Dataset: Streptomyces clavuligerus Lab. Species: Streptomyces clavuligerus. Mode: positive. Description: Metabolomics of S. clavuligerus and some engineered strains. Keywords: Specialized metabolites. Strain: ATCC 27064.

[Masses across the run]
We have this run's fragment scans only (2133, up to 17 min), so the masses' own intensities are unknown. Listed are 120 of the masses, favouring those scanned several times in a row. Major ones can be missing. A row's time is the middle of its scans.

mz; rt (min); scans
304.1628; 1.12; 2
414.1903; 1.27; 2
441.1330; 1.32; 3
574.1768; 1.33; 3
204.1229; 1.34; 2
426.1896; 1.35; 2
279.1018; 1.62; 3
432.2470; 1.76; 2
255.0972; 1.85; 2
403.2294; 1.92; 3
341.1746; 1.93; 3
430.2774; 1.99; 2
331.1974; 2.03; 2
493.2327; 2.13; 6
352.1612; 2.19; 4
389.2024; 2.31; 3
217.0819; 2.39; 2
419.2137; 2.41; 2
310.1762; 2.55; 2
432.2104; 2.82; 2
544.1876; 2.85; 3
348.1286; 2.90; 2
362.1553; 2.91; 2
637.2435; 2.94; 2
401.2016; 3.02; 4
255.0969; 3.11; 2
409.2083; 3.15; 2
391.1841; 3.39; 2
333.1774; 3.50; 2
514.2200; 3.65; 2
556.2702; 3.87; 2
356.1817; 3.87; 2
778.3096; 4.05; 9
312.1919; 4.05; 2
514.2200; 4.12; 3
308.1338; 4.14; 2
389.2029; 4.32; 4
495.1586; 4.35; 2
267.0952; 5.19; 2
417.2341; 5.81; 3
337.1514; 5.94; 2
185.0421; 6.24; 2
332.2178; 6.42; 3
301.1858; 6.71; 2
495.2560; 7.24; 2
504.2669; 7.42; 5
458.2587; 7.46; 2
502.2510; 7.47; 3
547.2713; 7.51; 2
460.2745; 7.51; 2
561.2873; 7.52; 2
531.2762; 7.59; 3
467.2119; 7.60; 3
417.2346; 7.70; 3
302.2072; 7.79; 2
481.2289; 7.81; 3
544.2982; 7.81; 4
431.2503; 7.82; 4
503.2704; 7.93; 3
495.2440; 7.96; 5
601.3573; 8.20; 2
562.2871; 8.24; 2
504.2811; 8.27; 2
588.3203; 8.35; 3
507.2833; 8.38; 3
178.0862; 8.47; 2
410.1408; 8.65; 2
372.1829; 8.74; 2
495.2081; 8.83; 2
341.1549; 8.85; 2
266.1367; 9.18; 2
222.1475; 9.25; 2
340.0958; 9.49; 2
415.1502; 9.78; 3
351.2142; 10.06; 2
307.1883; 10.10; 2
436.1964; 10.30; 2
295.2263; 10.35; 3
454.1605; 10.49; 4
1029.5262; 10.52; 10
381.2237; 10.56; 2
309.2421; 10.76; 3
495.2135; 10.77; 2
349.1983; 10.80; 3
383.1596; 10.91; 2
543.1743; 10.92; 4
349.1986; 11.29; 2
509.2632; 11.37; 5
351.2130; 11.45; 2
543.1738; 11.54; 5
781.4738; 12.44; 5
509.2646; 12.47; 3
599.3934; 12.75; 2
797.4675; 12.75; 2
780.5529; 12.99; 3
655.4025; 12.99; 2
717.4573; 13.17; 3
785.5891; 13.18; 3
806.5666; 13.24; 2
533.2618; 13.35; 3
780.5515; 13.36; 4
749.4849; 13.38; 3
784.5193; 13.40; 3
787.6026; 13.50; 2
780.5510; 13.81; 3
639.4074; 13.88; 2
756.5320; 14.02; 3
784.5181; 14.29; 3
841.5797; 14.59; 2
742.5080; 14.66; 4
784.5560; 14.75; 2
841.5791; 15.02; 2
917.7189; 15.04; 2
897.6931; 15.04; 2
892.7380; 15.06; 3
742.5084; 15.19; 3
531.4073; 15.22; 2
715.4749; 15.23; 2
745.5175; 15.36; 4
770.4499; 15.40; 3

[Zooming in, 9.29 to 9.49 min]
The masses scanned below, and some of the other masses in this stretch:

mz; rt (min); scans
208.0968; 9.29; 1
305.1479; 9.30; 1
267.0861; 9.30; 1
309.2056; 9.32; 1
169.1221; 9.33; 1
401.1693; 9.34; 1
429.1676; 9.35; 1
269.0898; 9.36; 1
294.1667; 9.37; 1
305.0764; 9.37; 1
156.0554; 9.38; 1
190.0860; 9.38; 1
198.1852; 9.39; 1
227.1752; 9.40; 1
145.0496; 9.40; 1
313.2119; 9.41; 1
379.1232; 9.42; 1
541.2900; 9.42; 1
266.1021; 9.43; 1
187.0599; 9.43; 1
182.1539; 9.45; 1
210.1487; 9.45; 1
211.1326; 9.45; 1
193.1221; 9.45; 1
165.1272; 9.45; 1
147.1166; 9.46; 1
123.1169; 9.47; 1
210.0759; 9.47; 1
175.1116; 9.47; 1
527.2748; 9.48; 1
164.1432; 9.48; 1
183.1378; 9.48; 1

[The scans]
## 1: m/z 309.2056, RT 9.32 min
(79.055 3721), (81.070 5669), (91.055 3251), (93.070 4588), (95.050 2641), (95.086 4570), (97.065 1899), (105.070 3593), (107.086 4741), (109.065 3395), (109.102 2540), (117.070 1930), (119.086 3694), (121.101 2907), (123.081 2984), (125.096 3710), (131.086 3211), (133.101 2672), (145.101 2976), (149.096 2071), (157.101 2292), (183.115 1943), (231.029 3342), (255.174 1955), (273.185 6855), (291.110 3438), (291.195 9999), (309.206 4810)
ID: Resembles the [M+H-2H2O]+ spectrum of FA 18:2;O3 (m/z 293.2111); the precursor differs by +O. Ion formula C18H29O4+. Probably an extra oxygen (hydroxylated or oxidized form); the site is not known. The link is tentative.
Peak assignments:
  m/z 79.055 C6H7+
  m/z 81.070 C6H9+
  m/z 91.055 C7H7+
  m/z 93.070 C7H9+
  m/z 95.050 C6H7O+
  m/z 95.086 C7H11+
  m/z 97.065 C6H9O+
  m/z 105.070 C8H9+
  m/z 107.086 C8H11+
  m/z 109.065 C7H9O+
  m/z 109.102 C8H13+
  m/z 117.070 C9H9+
  m/z 119.086 C9H11+
  m/z 121.101 C9H13+
  m/z 123.081 C8H11O+
  m/z 125.096 C8H13O+
  m/z 131.086 C10H11+
  m/z 133.101 C10H13+
  m/z 145.101 C11H13+
  m/z 149.096 C10H13O+
  m/z 255.174 C18H23O+ (3 H2O lost)
  m/z 273.185 C18H25O2+ (2 H2O lost)
  m/z 291.195 C18H27O3+ (H2O lost)
  m/z 309.206 C18H29O4+ (precursor)

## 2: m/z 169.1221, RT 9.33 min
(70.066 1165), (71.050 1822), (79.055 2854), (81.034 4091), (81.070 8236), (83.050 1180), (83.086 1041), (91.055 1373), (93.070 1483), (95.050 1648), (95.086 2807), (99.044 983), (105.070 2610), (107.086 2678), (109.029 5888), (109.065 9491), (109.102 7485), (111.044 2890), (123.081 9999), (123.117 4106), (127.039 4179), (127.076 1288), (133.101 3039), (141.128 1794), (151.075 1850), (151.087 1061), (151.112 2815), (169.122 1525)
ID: Mass differences fit 2 H2O to 133.101, CH2O2 to 123.117, C2H6O to 123.081, C2H4O2 to 109.102. Fragments with one fitting formula: 151.112 C10H15O+, 141.128 C9H17O+, 127.076 C7H11O2+, 123.117 C9H15+, 123.081 C8H11O+, 111.044 C6H7O2+, 109.102 C8H13+, 109.065 C7H9O+, 107.086 C8H11+, 99.044 C5H7O2+, 95.086 C7H11+, 95.050 C6H7O+, 93.070 C7H9+, 83.086 C6H11+, 83.050 C5H7O+, 81.070 C6H9+, 81.034 C5H5O+, 79.055 C6H7+, 71.050 C4H7O+.

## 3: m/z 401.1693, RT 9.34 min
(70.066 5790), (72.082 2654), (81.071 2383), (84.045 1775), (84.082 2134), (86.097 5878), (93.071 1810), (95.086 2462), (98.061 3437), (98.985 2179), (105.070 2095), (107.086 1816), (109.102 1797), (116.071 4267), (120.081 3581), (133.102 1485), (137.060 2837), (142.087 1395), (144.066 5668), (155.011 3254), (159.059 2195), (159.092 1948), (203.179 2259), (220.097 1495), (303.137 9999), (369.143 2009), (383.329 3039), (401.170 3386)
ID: Fragments with one fitting formula: 159.092 C10H11N2+, 144.066 C6H10NO3+, 142.087 C7H12NO2+, 133.102 C10H13+, 120.081 C8H10N+, 116.071 C5H10NO2+, 109.102 C8H13+, 107.086 C8H11+, 105.070 C8H9+, 98.061 C5H8NO+, 95.086 C7H11+, 93.071 C7H9+, 86.097 C5H12N+. Often a marker: 159.092 (tryptophan immonium), 120.081 (phenylalanine immonium), 86.097 (leucine or isoleucine immonium); isomers are possible.

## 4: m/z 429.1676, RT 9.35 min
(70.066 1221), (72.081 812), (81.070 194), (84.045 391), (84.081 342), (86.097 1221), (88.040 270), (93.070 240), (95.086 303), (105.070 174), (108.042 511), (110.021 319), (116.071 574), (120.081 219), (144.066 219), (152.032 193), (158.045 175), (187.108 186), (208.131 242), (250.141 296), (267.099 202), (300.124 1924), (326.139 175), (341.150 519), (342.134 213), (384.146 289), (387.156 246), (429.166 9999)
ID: Fragments with one fitting formula: 158.045 C6H8NO4+, 144.066 C6H10NO3+, 120.081 C8H10N+, 116.071 C5H10NO2+, 105.070 C8H9+, 95.086 C7H11+, 93.070 C7H9+, 88.040 C3H6NO2+, 86.097 C5H12N+, 84.081 C5H10N+, 84.045 C4H6NO+, 81.070 C6H9+. Often a marker: 86.097 (leucine or isoleucine immonium), 84.081 (lysine or pipecolate immonium), 84.045 (glutamate or glutamine fragment); isomers are possible.

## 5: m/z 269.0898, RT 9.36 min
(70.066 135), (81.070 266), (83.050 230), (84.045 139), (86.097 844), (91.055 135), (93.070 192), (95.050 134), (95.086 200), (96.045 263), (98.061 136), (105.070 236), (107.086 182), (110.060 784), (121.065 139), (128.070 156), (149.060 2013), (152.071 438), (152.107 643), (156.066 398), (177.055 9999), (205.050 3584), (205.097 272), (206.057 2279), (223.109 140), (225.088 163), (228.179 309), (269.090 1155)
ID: Fragments with one fitting formula: 110.060 C6H8NO+, 86.097 C5H12N+.

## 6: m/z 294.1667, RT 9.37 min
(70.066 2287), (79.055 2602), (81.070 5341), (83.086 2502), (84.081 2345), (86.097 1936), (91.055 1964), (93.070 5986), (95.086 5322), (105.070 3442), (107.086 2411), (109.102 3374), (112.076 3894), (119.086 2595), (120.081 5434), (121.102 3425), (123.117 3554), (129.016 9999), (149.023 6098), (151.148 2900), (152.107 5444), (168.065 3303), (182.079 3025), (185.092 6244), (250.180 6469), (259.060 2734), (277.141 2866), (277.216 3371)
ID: Mass differences fit NH3 to 277.141. Fragments with one fitting formula: 152.107 C9H14NO+, 151.148 C11H19+, 123.117 C9H15+, 121.102 C9H13+, 112.076 C6H10NO+, 109.102 C8H13+, 107.086 C8H11+, 95.086 C7H11+, 93.070 C7H9+, 91.055 C7H7+, 86.097 C5H12N+, 84.081 C5H10N+, 81.070 C6H9+, 79.055 C6H7+. Often a marker: 91.055 (benzyl or tropylium), 86.097 (leucine or isoleucine immonium), 84.081 (lysine or pipecolate immonium); isomers are possible.

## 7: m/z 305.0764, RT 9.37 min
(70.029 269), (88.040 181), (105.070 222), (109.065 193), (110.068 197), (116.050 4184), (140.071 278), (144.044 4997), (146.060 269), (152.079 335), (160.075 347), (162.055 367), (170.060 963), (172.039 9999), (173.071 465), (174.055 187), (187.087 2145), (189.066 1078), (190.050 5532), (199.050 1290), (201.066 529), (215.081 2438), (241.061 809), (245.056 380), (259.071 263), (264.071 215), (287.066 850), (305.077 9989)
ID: Tentatively 2-(2-oxo-1,2-dihydroquinoline-4-carboxamido)succinic acid, O=C(O)CC(NC(=O)c1cc(O)nc2ccccc12)C(=O)O or a related isomer (C14H12N2O6, [M+H]+). Estimated probability 0.50.
Peak assignments:
  m/z 116.050 C8H6N+
  m/z 144.044 C9H6NO+
  m/z 170.060 C11H8NO+
  m/z 172.039 C10H6NO2+
  m/z 173.071 C10H9N2O+
  m/z 187.087 C11H11N2O+
  m/z 189.066 C10H9N2O2+
  m/z 190.050 C10H8NO3+
  m/z 199.050 C11H7N2O2+
  m/z 201.066 C11H9N2O2+
  m/z 215.081 C12H11N2O2+ (C2H2O4 lost)
  m/z 241.061 C13H9N2O3+ (CH2O2 + H2O lost)
  m/z 287.066 C14H11N2O5+ (H2O lost)
  m/z 305.077 C14H13N2O6+ (precursor)
Structure candidates for C14H12N2O6 [M+H]+, most likely first:
  2-(2-oxo-1,2-dihydroquinoline-4-carboxamido)succinic acid, O=C(O)CC(NC(=O)c1cc(O)nc2ccccc12)C(=O)O, p=25%
  something else, p=75%

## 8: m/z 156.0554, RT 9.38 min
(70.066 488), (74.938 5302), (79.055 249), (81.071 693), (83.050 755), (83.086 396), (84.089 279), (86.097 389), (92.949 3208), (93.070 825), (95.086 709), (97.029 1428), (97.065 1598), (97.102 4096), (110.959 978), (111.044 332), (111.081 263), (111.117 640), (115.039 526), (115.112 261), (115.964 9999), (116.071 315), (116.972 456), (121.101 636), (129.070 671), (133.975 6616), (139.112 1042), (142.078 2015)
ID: Fragments with one fitting formula: 97.029 C5H5O2+, 93.070 C7H9+, 83.050 C5H7O+.

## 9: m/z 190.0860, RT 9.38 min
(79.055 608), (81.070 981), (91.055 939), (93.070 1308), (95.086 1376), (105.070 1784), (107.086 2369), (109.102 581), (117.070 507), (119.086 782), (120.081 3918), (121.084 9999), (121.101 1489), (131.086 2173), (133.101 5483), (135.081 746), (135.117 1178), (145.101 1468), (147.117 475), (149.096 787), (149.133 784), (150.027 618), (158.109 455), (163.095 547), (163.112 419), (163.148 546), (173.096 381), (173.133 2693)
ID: Ion formula probably C11H12NO2+. Some main peaks are unassigned, so the spectrum may be mixed.

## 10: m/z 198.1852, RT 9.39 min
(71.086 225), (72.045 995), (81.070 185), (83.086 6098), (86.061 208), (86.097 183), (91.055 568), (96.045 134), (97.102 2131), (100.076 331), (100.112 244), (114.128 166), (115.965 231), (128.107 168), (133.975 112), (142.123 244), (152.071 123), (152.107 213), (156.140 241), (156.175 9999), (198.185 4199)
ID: C12H24NO+; most likely C12H23NO as [M+H]+. No structure assigned. Estimated probability 0.86.
Peak assignments:
  m/z 72.045 C3H6NO+
  m/z 83.086 C6H11+
  m/z 91.055 C7H7+
  m/z 97.102 C7H13+
  m/z 156.175 C10H22N+ (C2H2O lost)
  m/z 198.185 C12H24NO+ (precursor)

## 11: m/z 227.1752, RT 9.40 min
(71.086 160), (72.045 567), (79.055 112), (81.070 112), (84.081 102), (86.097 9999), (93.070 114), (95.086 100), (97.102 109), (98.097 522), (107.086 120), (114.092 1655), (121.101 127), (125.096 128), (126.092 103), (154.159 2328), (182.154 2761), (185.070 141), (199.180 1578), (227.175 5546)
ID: The ion is C12H23N2O2+. Estimated probability 1.00. Likely class: Carboxylic acids and derivatives.
Peak assignments:
  m/z 72.045 C3H6NO+
  m/z 86.097 C5H12N+
  m/z 98.097 C6H12N+
  m/z 114.092 C6H12NO+
  m/z 154.159 C10H20N+ (C2H3NO2 lost)
  m/z 182.154 C11H20NO+ (CH3NO lost)
  m/z 199.180 C11H23N2O+ (CO lost)
  m/z 227.175 C12H23N2O2+ (precursor)

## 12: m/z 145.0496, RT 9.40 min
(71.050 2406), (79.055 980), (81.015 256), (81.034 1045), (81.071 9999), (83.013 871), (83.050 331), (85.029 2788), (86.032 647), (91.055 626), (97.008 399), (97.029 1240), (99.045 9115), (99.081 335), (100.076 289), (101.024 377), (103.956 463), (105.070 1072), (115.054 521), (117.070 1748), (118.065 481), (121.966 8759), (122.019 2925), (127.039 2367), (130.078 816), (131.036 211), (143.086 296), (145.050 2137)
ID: The ion is C6H9O4+.

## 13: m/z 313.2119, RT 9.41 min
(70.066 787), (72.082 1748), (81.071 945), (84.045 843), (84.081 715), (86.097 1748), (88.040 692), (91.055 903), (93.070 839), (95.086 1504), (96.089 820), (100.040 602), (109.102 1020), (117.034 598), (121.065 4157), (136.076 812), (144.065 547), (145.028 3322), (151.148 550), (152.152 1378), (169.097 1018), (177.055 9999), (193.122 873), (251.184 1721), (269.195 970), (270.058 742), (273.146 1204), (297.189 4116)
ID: The ion is C16H29N2O4+. A better scan would help confirm this. Some main peaks are unassigned, so the spectrum may be mixed.

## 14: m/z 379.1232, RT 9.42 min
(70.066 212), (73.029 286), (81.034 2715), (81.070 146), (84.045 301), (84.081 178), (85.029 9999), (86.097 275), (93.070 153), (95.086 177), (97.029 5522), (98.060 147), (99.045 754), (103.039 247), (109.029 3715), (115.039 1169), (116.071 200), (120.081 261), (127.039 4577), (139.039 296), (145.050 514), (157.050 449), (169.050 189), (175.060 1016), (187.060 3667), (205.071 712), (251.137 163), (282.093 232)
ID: Ion formula probably C15H23O11+. Estimated probability 0.84.
Peak assignments:
  m/z 81.034 C5H5O+
  m/z 85.029 C4H5O2+
  m/z 97.029 C5H5O2+
  m/z 99.045 C5H7O2+
  m/z 109.029 C6H5O2+
  m/z 115.039 C5H7O3+
  m/z 127.039 C6H7O3+
  m/z 145.050 C6H9O4+
  m/z 157.050 C7H9O4+
  m/z 175.060 C7H11O5+
  m/z 187.060 C8H11O5+
  m/z 205.071 C8H13O6+

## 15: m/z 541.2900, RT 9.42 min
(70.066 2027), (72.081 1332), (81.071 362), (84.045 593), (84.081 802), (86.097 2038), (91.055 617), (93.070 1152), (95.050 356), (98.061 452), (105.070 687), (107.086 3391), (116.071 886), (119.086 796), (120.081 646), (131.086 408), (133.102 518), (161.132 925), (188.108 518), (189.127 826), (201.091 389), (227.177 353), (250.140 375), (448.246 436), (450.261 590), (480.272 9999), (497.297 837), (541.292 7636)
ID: Tentatively COC1CCC=C(C)C(=O)Nc2ccc(O)c(c2)CC(C)CC(OC)C(O)C(C)C=C(C)C1OC(N)=O or a related isomer (C28H42N2O7, [M+Na]+). Estimated probability 0.51.
Peak assignments:
  m/z 70.066 C4H8N+
  m/z 72.081 C4H10N+
  m/z 84.045 C4H6NO+
  m/z 84.081 C5H10N+
  m/z 86.097 C5H12N+
  m/z 91.055 C7H7+
  m/z 93.070 C7H9+
  m/z 98.061 C5H8NO+
  m/z 105.070 C8H9+
  m/z 107.086 C8H11+
  m/z 116.071 C5H10NO2+
  m/z 119.086 C9H11+
  m/z 120.081 C8H10N+
  m/z 131.086 C10H11+
  m/z 133.102 C10H13+
  m/z 161.132 C12H17+
  m/z 188.108 C12H14NO+
  m/z 189.127 C13H17O+
  m/z 448.246 C26H35NNaO4+ (C2H7NO3 lost)
  m/z 450.261 C26H37NNaO4+ (C2H5NO3 lost)
  m/z 480.272 C27H39NNaO5+ (CH3NO2 lost)
  m/z 541.292 C28H42N2NaO7+ (precursor)

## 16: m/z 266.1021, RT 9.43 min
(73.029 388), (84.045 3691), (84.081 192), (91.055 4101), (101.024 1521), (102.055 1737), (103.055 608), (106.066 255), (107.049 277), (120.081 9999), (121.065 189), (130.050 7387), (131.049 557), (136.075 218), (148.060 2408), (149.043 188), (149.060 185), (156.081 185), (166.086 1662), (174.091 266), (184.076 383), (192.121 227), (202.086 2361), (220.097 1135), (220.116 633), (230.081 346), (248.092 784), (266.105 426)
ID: Ion formula probably C13H16NO5+. This spectrum alone may not be enough to confirm it. Estimated probability 0.66.
Peak assignments:
  m/z 84.045 C4H6NO+
  m/z 91.055 C7H7+
  m/z 101.024 C4H5O3+
  m/z 102.055 C4H8NO2+
  m/z 103.055 C8H7+
  m/z 120.081 C8H10N+
  m/z 130.050 C5H8NO3+
  m/z 131.049 C9H7O+
  m/z 148.060 C5H10NO4+
  m/z 166.086 C9H12NO2+
  m/z 202.086 C12H12NO2+ (CH2O2 + H2O lost)
  m/z 220.097 C12H14NO3+ (CH2O2 lost)
  m/z 248.092 C13H14NO4+ (H2O lost)
  m/z 266.105 C13H16NO5+ (precursor)
Structure candidates for C13H15NO5 [M+H]+, most likely first:
  N-succinyl-phenylalanine, O=C(O)CCC(=O)NC(Cc1ccccc1)C(=O)O, p=42%
  something else, p=58%

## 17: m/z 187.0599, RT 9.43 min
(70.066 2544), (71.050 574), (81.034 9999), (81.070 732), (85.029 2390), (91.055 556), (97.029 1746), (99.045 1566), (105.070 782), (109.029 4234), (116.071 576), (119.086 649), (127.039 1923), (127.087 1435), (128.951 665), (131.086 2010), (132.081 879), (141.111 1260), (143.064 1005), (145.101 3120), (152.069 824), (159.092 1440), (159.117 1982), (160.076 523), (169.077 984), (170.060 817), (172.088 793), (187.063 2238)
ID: Mass differences fit C2H4O2 to 127.039. Fragments with one fitting formula: 132.081 C9H10N+, 127.039 C6H7O3+, 109.029 C6H5O2+, 99.045 C5H7O2+, 97.029 C5H5O2+, 85.029 C4H5O2+, 81.070 C6H9+, 81.034 C5H5O+, 71.050 C4H7O+.

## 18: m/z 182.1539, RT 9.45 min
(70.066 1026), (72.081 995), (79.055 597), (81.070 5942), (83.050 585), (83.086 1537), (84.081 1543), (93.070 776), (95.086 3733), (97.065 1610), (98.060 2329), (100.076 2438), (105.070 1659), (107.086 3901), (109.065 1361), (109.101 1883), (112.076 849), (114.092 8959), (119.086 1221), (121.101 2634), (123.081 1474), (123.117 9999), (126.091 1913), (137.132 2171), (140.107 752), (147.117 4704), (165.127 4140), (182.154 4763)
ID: The ion is C11H20NO+. Estimated probability 0.99.
Peak assignments:
  m/z 70.066 C4H8N+
  m/z 72.081 C4H10N+
  m/z 79.055 C6H7+
  m/z 81.070 C6H9+
  m/z 83.050 C5H7O+ (C6H13N lost)
  m/z 83.086 C6H11+ (C5H9NO lost)
  m/z 84.081 C5H10N+ (C6H10O lost)
  m/z 93.070 C7H9+ (C4H11NO lost)
  m/z 95.086 C7H11+ (C4H9NO lost)
  m/z 97.065 C6H9O+ (C5H11N lost)
  m/z 98.060 C5H8NO+ (C6H12 lost)
  m/z 100.076 C5H10NO+ (C6H10 lost)
  m/z 105.070 C8H9+
  m/z 107.086 C8H11+ (C3H9NO lost)
  m/z 109.065 C7H9O+ (C4H11N lost)
  m/z 109.101 C8H13+ (C3H7NO lost)
  m/z 112.076 C6H10NO+ (C5H10 lost)
  m/z 114.092 C6H12NO+ (C5H8 lost)
  m/z 119.086 C9H11+
  m/z 121.101 C9H13+ (C2H7NO lost)
  m/z 123.081 C8H11O+ (C3H9N lost)
  m/z 123.117 C9H15+ (C2H5NO lost)
  m/z 126.091 C7H12NO+ (C4H8 lost)
  m/z 137.132 C10H17+ (CH3NO lost)
  m/z 140.107 C8H14NO+ (C3H6 lost)
  m/z 147.117 C11H15+ (H2O + NH3 lost)
  m/z 165.127 C11H17O+ (NH3 lost)
  m/z 182.154 C11H20NO+ (precursor)

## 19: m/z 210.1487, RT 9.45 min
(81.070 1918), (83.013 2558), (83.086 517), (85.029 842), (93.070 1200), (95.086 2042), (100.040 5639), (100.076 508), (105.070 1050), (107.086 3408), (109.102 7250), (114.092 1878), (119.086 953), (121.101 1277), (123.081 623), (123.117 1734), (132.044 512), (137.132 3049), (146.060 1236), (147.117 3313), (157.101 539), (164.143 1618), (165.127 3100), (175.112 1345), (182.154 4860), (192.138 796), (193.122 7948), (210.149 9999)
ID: The ion is C12H20NO2+. Estimated probability 0.93.
Peak assignments:
  m/z 81.070 C6H9+
  m/z 83.013 C4H3O2+
  m/z 83.086 C6H11+
  m/z 85.029 C4H5O2+
  m/z 93.070 C7H9+
  m/z 95.086 C7H11+
  m/z 100.040 C4H6NO2+
  m/z 100.076 C5H10NO+
  m/z 105.070 C8H9+
  m/z 107.086 C8H11+
  m/z 109.102 C8H13+
  m/z 114.092 C6H12NO+ (C6H8O lost)
  m/z 119.086 C9H11+ (C3H9NO2 lost)
  m/z 121.101 C9H13+ (C3H7NO2 lost)
  m/z 123.081 C8H11O+ (C4H9NO lost)
  m/z 123.117 C9H15+ (C3H5NO2 lost)
  m/z 137.132 C10H17+ (C2H3NO2 lost)
  m/z 147.117 C11H15+ (CH5NO2 lost)
  m/z 157.101 C12H13+ (2 H2O + NH3 lost)
  m/z 164.143 C11H18N+ (CH2O2 lost)
  m/z 165.127 C11H17O+ (CH3NO lost)
  m/z 175.112 C12H15O+ (H2O + NH3 lost)
  m/z 182.154 C11H20NO+ (CO lost)
  m/z 192.138 C12H18NO+ (H2O lost)
  m/z 193.122 C12H17O2+ (NH3 lost)
  m/z 210.149 C12H20NO2+ (precursor)

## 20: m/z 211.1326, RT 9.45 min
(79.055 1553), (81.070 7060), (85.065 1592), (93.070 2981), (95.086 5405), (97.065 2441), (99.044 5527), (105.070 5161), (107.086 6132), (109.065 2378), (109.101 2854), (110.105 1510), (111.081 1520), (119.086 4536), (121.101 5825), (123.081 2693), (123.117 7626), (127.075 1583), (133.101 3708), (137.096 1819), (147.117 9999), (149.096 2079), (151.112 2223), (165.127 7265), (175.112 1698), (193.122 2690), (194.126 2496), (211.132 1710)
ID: The ion is C12H19O3+. Estimated probability 1.00.
Peak assignments:
  m/z 79.055 C6H7+
  m/z 81.070 C6H9+
  m/z 85.065 C5H9O+
  m/z 93.070 C7H9+
  m/z 95.086 C7H11+
  m/z 97.065 C6H9O+
  m/z 99.044 C5H7O2+
  m/z 105.070 C8H9+
  m/z 107.086 C8H11+
  m/z 109.065 C7H9O+
  m/z 109.101 C8H13+
  m/z 111.081 C7H11O+
  m/z 119.086 C9H11+ (C3H8O3 lost)
  m/z 121.101 C9H13+ (C3H6O3 lost)
  m/z 123.081 C8H11O+ (C4H8O2 lost)
  m/z 123.117 C9H15+ (C3H4O3 lost)
  m/z 127.075 C7H11O2+ (C5H8O lost)
  m/z 133.101 C10H13+ (C2H6O3 lost)
  m/z 137.096 C9H13O+ (C3H6O2 lost)
  m/z 147.117 C11H15+ (CH2O2 + H2O lost)
  m/z 149.096 C10H13O+ (C2H6O2 lost)
  m/z 151.112 C10H15O+ (C2H4O2 lost)
  m/z 165.127 C11H17O+ (CH2O2 lost)
  m/z 175.112 C12H15O+ (2 H2O lost)
  m/z 193.122 C12H17O2+ (H2O lost)
  m/z 211.132 C12H19O3+ (precursor)

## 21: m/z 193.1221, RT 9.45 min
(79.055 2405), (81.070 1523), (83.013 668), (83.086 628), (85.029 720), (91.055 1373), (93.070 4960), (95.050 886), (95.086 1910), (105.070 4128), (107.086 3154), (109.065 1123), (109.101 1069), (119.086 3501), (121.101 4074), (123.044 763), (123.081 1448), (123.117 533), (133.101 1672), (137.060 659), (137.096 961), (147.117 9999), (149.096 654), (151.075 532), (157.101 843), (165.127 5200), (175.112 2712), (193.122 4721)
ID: The ion is C12H17O2+. Estimated probability 1.00.
Peak assignments:
  m/z 79.055 C6H7+
  m/z 81.070 C6H9+
  m/z 83.013 C4H3O2+
  m/z 83.086 C6H11+
  m/z 85.029 C4H5O2+
  m/z 91.055 C7H7+
  m/z 93.070 C7H9+
  m/z 95.050 C6H7O+ (C6H10O lost)
  m/z 95.086 C7H11+ (C5H6O2 lost)
  m/z 105.070 C8H9+ (C4H8O2 lost)
  m/z 107.086 C8H11+ (C4H6O2 lost)
  m/z 109.065 C7H9O+ (C5H8O lost)
  m/z 109.101 C8H13+ (C4H4O2 lost)
  m/z 119.086 C9H11+ (C3H6O2 lost)
  m/z 121.101 C9H13+ (C3H4O2 lost)
  m/z 123.044 C7H7O2+ (C5H10 lost)
  m/z 123.081 C8H11O+ (C4H6O lost)
  m/z 123.117 C9H15+ (C3H2O2 lost)
  m/z 133.101 C10H13+ (C2H4O2 lost)
  m/z 137.060 C8H9O2+ (C4H8 lost)
  m/z 137.096 C9H13O+ (C3H4O lost)
  m/z 147.117 C11H15+ (CH2O2 lost)
  m/z 149.096 C10H13O+ (C2H4O lost)
  m/z 151.075 C9H11O2+ (C3H6 lost)
  m/z 157.101 C12H13+ (2 H2O lost)
  m/z 165.127 C11H17O+ (CO lost)
  m/z 175.112 C12H15O+ (H2O lost)
  m/z 193.122 C12H17O2+ (precursor)

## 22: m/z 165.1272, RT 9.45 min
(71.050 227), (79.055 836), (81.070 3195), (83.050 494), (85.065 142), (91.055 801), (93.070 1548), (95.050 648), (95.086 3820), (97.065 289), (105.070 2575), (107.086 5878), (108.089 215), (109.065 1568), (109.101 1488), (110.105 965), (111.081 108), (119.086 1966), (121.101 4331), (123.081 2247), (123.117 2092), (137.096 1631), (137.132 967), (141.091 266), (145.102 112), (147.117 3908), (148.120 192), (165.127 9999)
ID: The ion is C11H17O+. Estimated probability 1.00. Likely class: Organooxygen compounds.
Peak assignments:
  m/z 79.055 C6H7+ (C5H10O lost)
  m/z 81.070 C6H9+ (C5H8O lost)
  m/z 83.050 C5H7O+ (C6H10 lost)
  m/z 91.055 C7H7+ (C4H10O lost)
  m/z 93.070 C7H9+ (C4H8O lost)
  m/z 95.050 C6H7O+ (C5H10 lost)
  m/z 95.086 C7H11+ (C4H6O lost)
  m/z 97.065 C6H9O+ (C5H8 lost)
  m/z 105.070 C8H9+ (C3H8O lost)
  m/z 107.086 C8H11+ (C3H6O lost)
  m/z 109.065 C7H9O+ (C4H8 lost)
  m/z 109.101 C8H13+ (C3H4O lost)
  m/z 119.086 C9H11+ (C2H6O lost)
  m/z 121.101 C9H13+ (C2H4O lost)
  m/z 123.081 C8H11O+ (C3H6 lost)
  m/z 123.117 C9H15+ (C2H2O lost)
  m/z 137.096 C9H13O+ (C2H4 lost)
  m/z 137.132 C10H17+ (CO lost)
  m/z 147.117 C11H15+ (H2O lost)
  m/z 165.127 C11H17O+ (precursor)

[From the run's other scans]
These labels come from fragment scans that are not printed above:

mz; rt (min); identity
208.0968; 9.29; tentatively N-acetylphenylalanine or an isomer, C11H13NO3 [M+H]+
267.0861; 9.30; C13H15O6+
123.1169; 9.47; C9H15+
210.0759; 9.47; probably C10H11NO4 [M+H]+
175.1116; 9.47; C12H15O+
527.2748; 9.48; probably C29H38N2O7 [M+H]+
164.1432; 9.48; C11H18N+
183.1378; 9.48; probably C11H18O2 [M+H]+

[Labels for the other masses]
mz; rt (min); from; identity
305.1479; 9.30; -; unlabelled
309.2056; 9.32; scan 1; C18H29O4+
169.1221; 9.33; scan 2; unlabelled
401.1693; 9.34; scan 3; unlabelled
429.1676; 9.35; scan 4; unlabelled
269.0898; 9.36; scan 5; unlabelled
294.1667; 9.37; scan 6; unlabelled
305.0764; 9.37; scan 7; tentatively 2-(2-oxo-1,2-dihydroquinoline-4-carboxamido)succinic acid or an isomer, C14H12N2O6 [M+H]+
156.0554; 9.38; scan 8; unlabelled
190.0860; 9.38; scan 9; tentatively C11H12NO2+ (the spectrum may be mixed)
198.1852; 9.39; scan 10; probably C12H23NO [M+H]+
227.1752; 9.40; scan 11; C12H23N2O2+
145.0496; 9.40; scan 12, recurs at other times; probably C6H9O4+ (perhaps background, or a peak's tail)
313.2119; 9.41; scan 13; probably C16H29N2O4+ (the spectrum may be mixed)
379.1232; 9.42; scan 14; tentatively C15H23O11+
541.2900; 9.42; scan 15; tentatively COC1CCC=C(C)C(=O)Nc2ccc(O)c(c2)CC(C)CC(OC)C(O)C(C)C=C(C)C1OC(N)=O or an isomer, C28H42N2O7 [M+Na]+
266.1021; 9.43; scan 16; tentatively C13H16NO5+
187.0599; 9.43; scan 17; unlabelled
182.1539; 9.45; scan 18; C11H20NO+
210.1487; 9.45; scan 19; C12H20NO2+
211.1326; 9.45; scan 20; C12H19O3+
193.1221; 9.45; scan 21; C12H17O2+
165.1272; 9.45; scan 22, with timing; probably [M+H-H2O]+ of the molecule that gives 183.1378 (C11H18O2)
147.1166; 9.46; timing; probably [M+H-2H2O]+ of the molecule that gives 183.1378 (C11H18O2)

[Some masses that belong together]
- At 9.48 min, 3 masses probably come from one molecule, C11H18O2: 183.1378 [M+H]+, 165.1272 [M+H-H2O]+ and 147.1166 [M+H-2H2O]+.